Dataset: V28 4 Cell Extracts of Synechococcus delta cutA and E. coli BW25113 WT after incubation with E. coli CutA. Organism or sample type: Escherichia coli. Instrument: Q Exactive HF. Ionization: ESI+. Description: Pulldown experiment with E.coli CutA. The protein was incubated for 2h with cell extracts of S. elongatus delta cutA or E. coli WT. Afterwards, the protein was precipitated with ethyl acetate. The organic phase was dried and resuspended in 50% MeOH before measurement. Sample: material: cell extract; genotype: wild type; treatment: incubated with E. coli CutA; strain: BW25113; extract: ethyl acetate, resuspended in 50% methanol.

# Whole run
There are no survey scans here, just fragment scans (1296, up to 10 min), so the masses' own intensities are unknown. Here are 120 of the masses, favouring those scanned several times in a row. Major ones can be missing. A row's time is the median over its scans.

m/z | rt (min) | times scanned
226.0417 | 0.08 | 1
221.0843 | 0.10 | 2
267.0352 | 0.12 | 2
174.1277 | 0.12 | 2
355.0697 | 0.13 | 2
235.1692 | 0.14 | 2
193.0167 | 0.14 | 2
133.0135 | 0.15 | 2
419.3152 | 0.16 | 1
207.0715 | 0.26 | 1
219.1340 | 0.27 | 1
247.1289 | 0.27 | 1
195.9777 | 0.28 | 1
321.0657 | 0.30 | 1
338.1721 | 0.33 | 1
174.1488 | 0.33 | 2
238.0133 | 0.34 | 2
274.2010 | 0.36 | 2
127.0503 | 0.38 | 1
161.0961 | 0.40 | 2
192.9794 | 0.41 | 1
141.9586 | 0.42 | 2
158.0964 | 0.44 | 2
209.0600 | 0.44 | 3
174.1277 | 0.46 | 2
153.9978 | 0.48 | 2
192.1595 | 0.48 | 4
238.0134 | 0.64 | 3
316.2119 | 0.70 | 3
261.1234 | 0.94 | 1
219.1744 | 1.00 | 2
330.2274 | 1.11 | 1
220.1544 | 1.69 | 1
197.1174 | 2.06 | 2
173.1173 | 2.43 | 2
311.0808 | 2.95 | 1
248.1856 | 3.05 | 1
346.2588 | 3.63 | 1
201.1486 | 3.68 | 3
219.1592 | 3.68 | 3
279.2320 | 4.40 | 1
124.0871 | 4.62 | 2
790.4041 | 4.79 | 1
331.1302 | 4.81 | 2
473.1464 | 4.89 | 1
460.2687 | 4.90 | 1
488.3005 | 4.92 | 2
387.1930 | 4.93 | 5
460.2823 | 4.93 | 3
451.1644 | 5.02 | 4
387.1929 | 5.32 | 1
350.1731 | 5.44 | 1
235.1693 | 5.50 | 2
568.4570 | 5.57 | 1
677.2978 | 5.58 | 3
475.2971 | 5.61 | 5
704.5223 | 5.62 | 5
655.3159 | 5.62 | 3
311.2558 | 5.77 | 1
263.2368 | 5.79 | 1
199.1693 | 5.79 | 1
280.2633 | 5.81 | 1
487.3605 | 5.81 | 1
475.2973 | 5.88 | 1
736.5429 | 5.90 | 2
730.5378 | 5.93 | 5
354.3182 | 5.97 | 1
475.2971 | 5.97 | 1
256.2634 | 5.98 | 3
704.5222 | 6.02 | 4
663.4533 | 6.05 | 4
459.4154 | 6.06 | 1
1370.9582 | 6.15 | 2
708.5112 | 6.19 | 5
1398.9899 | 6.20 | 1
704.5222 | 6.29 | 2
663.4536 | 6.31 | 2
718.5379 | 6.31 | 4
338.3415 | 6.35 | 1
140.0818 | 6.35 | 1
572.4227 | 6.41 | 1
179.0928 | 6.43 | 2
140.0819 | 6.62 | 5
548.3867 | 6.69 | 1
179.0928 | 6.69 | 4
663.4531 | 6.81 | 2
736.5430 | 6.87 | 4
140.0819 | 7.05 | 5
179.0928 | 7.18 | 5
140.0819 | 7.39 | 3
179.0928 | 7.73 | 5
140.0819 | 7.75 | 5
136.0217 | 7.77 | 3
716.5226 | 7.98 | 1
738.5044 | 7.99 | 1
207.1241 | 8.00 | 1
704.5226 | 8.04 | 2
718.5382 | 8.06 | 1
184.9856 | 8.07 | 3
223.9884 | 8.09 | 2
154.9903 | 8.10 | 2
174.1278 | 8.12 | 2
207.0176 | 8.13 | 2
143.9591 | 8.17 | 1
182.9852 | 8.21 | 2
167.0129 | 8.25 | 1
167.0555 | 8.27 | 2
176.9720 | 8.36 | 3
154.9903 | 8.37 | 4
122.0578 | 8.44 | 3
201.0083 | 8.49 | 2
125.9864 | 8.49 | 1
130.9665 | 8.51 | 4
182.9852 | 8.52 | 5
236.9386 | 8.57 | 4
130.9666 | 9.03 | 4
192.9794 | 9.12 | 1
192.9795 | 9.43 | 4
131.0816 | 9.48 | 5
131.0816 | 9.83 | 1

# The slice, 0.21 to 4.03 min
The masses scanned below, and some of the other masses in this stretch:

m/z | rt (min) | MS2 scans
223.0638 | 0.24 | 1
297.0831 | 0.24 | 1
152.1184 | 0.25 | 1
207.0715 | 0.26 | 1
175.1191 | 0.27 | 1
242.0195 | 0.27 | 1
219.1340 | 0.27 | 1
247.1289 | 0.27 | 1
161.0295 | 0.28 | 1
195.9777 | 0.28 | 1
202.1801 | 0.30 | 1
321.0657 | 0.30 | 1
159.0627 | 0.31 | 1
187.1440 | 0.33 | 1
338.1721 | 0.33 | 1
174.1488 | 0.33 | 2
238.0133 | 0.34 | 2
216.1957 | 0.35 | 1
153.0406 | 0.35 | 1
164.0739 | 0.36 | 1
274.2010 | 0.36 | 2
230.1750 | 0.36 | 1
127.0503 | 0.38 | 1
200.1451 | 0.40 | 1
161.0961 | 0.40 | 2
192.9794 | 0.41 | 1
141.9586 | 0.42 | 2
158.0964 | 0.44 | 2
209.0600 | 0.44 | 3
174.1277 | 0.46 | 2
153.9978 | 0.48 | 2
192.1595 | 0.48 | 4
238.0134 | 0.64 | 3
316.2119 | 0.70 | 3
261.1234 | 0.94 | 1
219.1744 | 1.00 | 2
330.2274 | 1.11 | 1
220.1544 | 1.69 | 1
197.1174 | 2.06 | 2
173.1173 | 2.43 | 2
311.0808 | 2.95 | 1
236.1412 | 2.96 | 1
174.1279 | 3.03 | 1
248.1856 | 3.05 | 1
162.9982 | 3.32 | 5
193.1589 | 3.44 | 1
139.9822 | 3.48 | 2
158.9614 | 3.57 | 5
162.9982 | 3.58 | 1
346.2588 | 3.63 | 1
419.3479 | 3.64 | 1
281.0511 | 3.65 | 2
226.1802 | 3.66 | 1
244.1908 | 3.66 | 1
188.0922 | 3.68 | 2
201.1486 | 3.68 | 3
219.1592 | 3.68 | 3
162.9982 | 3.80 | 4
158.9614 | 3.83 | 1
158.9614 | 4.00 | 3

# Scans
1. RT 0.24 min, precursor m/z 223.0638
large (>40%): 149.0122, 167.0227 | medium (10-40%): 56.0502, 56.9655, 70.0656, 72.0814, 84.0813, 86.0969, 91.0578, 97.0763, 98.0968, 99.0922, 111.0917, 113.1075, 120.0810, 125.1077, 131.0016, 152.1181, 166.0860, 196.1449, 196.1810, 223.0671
Small ions: 120.0810 C8H10N+, 111.0917 C6H11N2+, 97.0763 C5H9N2+, 84.0813 C5H10N+, 70.0656 C4H8N+. Possible markers: 120.0810 (phenylalanine immonium), 84.0813 (lysine or pipecolate immonium).

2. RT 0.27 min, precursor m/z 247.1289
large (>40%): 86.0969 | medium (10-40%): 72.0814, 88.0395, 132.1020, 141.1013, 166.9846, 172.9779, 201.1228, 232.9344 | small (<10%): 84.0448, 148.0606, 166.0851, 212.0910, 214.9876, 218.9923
Tentatively aspartylleucine, CC(C)CC(NC(=O)C(N)CC(=O)O)C(=O)O or a related isomer (C10H18N2O5, [M+H]+).
Peaks:
72.0814 C4H10N+
84.0448 C4H6NO+
86.0969 C5H12N+
88.0395 C3H6NO2+
132.1020 C6H14NO2+
148.0606 C5H10NO4+ (loss of C5H9NO)
201.1228 C9H17N2O3+ (loss of CH2O2)

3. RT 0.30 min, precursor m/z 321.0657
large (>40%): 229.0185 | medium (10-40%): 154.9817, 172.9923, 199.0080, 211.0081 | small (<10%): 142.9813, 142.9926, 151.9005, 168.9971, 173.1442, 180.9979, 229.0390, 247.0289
Ranked ion formulas (unconfirmed): C12H19O6P2+, score 0.09.

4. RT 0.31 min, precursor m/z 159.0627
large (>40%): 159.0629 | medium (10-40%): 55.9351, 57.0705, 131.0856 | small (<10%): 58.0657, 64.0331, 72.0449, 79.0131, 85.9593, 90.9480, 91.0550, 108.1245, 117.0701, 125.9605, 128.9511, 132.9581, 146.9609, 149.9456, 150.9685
The ion is C5H12NaO4+. This ion alone may not settle the call.

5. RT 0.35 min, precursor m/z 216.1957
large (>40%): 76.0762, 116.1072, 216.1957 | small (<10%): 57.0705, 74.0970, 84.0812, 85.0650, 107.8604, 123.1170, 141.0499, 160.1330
The ion is C12H26NO2+.
Peaks:
76.0762 C3H10NO+
84.0812 C5H10N+
85.0650 C5H9O+
116.1072 C6H14NO+
123.1170 C9H15+
216.1957 C12H26NO2+ precursor

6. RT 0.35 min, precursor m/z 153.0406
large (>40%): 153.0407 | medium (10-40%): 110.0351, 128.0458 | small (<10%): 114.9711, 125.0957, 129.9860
Ion C5H5N4O2+, likely [M+H]+ of C5H4N4O2; structure open.
Peaks:
110.0351 C4H4N3O+ (loss of HNCO)
153.0407 C5H5N4O2+ precursor
Possible structures for C5H4N4O2 [M+H]+ (probability):
Oxypurinol, O=c1nc2[nH][nH]cc-2c(=O)[nH]1, p=0.32
none of these, p=0.68

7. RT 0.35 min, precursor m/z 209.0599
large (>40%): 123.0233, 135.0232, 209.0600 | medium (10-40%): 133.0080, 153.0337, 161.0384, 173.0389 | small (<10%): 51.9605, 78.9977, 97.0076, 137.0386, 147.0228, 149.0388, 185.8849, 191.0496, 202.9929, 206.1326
Precursor ion composition C14H9O2+; no structure assigned.

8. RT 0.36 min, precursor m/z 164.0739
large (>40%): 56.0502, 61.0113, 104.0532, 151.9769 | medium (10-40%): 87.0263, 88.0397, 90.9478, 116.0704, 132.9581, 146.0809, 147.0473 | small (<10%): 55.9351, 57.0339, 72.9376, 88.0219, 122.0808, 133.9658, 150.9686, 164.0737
The ion is C6H14NO2S+. Likely class: Carboxylic acids and derivatives.
Peaks:
56.0502 C3H6N+
57.0339 C3H5O+
61.0113 C2H5S+
87.0263 C4H7S+ (loss of C2H7NO2)
88.0219 C3H6NS+ (loss of C3H8O2)
88.0397 C3H6NO2+ (loss of C3H8S)
104.0532 C4H10NS+ (loss of C2H4O2)
116.0704 C5H10NO2+ (loss of CH4S)
147.0473 C6H11O2S+ (loss of NH3)
164.0737 C6H14NO2S+ precursor

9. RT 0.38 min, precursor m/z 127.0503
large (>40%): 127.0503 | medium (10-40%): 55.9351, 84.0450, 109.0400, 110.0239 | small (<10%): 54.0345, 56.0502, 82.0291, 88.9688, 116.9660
Ion C5H7N2O2+, likely [M+H]+ of C5H6N2O2; structure open.
Peaks:
54.0345 C3H4N+ (loss of C2H3NO2)
56.0502 C3H6N+ (loss of C2HNO2)
82.0291 C4H4NO+ (loss of CH3NO)
84.0450 C4H6NO+ (loss of HNCO)
109.0400 C5H5N2O+ (loss of H2O)
110.0239 C5H4NO2+ (loss of NH3)
127.0503 C5H7N2O2+ precursor
Possible structures for C5H6N2O2 [M+H]+ (probability):
Thymine, Cc1cnc(O)nc1O, p=0.30
6-hydroxy-5-methyl-1H-pyrazin-2-one, Cc1ncc(=O)[nH]c1O, p=0.04
none of these, p=0.66

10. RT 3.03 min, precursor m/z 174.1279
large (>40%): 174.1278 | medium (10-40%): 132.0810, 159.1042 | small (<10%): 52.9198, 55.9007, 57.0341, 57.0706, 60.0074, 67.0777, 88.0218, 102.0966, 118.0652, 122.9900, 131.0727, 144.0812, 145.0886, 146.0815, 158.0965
Likely 2,2,4-Trimethyl-1,2-dihydroquinoline, CC1=CC(C)(C)Nc2ccccc21 (C12H15N, [M+H]+).
Peaks:
57.0706 C4H9+
118.0652 C8H8N+ (loss of C4H8)
132.0810 C9H10N+ (loss of C3H6)
144.0812 C10H10N+ (loss of C2H6)
145.0886 C10H11N+•
158.0965 C11H12N+ (loss of CH4)
159.1042 C11H13N+•
174.1278 C12H16N+ precursor
Possible structures for C12H15N [M+H]+ (probability):
2,2,4-Trimethyl-1,2-dihydroquinoline, CC1=CC(C)(C)Nc2ccccc21, p=0.75
none of these, p=0.25

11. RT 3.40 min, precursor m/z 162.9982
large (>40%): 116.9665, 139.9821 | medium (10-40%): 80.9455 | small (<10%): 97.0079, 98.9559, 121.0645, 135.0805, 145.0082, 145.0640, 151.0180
Likely inorganic or metal-containing ion.

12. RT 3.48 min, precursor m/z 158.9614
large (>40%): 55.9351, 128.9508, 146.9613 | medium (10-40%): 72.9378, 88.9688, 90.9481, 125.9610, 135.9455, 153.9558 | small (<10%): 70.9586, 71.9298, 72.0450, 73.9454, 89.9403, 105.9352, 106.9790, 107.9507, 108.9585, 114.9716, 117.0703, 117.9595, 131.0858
Likely salt cluster ion.

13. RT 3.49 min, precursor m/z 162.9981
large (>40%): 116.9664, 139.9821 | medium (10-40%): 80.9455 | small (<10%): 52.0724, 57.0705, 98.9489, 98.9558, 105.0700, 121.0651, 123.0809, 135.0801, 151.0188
Likely inorganic or metal-containing ion.

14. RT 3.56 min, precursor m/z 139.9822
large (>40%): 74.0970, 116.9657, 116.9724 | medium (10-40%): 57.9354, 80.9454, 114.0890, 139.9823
Likely inorganic or metal-containing ion.

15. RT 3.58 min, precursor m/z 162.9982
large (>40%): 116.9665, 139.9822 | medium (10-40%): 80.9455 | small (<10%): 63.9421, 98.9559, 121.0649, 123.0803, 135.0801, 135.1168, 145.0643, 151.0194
Likely inorganic or metal-containing ion.

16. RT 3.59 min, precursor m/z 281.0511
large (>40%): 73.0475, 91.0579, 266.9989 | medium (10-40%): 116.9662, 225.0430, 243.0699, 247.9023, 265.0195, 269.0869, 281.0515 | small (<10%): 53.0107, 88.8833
Likely siloxane background ion.

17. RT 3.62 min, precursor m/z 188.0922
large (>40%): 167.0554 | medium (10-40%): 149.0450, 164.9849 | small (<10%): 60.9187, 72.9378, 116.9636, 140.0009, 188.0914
Likely siloxane background ion.

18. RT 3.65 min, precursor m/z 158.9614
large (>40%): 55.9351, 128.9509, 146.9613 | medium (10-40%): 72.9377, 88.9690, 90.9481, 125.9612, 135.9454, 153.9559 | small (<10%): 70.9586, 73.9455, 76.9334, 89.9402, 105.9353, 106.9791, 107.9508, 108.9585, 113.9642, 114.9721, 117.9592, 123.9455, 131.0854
Likely salt cluster ion.

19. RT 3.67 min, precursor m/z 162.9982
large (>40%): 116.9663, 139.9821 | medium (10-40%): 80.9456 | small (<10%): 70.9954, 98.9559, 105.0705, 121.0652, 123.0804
Likely inorganic or metal-containing ion.

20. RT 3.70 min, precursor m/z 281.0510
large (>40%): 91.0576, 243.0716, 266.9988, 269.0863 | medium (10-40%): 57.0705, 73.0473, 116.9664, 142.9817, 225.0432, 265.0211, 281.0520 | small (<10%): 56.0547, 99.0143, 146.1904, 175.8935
Likely siloxane background ion. This scan alone may not settle the call.

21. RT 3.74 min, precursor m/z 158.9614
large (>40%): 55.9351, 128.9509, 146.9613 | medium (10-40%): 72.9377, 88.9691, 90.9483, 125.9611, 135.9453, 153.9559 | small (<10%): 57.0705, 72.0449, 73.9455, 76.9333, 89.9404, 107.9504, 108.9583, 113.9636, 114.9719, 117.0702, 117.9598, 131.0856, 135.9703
Likely salt cluster ion.

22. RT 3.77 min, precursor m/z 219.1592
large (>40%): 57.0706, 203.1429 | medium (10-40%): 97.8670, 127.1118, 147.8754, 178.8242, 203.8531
Probably MG 8:0, C11H22O4, as [M+H]+. This scan alone may not settle the call.
Peaks:
57.0706 C4H9+
127.1118 C8H15O+ (loss of C3H8O3)

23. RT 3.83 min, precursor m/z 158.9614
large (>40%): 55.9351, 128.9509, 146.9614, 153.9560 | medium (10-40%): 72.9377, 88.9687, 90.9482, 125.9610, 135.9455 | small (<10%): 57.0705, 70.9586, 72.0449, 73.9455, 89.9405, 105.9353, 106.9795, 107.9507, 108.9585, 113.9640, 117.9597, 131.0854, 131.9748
Likely salt cluster ion.

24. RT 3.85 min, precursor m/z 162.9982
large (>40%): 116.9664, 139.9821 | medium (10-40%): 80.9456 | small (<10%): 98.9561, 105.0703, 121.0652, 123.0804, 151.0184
Likely inorganic or metal-containing ion.

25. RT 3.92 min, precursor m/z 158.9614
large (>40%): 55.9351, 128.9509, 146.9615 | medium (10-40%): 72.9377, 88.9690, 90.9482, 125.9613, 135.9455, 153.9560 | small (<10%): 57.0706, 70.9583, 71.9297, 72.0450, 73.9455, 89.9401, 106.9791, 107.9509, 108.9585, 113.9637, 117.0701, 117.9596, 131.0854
Likely salt cluster ion.

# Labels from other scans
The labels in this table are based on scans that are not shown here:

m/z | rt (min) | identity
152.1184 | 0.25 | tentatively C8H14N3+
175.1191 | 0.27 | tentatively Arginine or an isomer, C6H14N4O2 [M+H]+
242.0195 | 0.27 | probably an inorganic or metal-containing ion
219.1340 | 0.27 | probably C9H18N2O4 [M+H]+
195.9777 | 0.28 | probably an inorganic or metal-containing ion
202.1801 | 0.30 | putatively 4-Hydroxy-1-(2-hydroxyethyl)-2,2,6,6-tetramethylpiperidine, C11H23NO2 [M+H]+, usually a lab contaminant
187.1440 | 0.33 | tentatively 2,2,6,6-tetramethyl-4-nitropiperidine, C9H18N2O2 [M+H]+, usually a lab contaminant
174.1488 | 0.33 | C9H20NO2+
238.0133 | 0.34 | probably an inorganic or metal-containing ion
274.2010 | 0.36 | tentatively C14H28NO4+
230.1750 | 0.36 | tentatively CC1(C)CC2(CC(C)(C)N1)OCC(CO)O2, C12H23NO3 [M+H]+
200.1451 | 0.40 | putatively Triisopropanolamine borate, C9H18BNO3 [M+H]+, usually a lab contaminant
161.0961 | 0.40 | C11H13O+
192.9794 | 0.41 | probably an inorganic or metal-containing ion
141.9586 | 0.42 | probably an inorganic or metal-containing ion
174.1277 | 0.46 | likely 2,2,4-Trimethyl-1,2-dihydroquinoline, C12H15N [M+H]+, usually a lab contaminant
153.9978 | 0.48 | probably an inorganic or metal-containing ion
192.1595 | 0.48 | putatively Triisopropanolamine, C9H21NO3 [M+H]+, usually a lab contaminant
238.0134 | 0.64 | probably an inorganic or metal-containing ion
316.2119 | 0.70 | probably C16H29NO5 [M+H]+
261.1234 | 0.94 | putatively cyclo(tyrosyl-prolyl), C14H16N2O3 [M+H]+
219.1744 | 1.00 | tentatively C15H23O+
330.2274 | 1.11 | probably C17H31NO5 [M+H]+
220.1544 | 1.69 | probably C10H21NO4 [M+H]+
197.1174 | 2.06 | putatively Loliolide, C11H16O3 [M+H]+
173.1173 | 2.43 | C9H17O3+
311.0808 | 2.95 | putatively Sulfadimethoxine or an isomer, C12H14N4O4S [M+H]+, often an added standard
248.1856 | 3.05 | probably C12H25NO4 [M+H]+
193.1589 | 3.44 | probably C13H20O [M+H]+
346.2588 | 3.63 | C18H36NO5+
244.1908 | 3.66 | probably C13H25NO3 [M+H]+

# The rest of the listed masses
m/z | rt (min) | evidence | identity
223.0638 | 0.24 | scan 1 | no label
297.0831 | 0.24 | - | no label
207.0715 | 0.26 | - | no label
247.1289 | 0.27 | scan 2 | tentatively aspartylleucine or an isomer, C10H18N2O5 [M+H]+
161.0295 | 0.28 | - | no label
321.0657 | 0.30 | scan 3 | no label
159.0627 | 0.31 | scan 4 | probably C5H12NaO4+
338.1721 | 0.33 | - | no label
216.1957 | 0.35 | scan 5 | C12H26NO2+
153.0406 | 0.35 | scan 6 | probably C5H4N4O2 [M+H]+
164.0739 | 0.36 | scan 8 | C6H14NO2S+
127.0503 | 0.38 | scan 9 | probably C5H6N2O2 [M+H]+
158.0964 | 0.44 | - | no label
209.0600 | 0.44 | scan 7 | C14H9O2+
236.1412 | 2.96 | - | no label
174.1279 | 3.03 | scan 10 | likely 2,2,4-Trimethyl-1,2-dihydroquinoline, C12H15N [M+H]+, usually a lab contaminant
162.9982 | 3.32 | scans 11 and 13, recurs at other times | probably an inorganic or metal-containing ion (perhaps background, or a peak's tail)
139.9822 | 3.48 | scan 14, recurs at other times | probably an inorganic or metal-containing ion (perhaps background, or a peak's tail)
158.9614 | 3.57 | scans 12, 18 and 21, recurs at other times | probably a salt cluster ion (perhaps background, or a peak's tail)
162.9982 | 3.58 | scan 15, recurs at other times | probably an inorganic or metal-containing ion (perhaps background, or a peak's tail)
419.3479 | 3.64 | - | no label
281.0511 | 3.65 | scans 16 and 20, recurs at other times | probably a siloxane background ion (perhaps background, or a peak's tail)
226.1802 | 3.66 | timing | probably [M+H-H2O]+ of the molecule that gives 244.1908 (C13H25NO3)
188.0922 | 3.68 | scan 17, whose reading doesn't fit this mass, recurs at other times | no label (perhaps background, or a peak's tail)
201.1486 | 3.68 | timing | probably [M+H-H2O]+ of the molecule that gives 219.1592 (likely MG 8:0)
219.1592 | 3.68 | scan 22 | likely MG 8:0, C11H22O4 [M+H]+
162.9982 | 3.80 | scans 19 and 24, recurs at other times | probably an inorganic or metal-containing ion (perhaps background, or a peak's tail)
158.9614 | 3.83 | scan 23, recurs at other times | probably a salt cluster ion (perhaps background, or a peak's tail)
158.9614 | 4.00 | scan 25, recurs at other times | probably a salt cluster ion (perhaps background, or a peak's tail)

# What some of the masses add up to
- At 3.66 min, 2 masses probably come from one molecule, C13H25NO3: 244.1908 [M+H]+ and 226.1802 [M+H-H2O]+.
- At 3.68 min, 2 masses probably come from one molecule, likely MG 8:0 (C11H22O4): 219.1592 [M+H]+ and 201.1486 [M+H-H2O]+.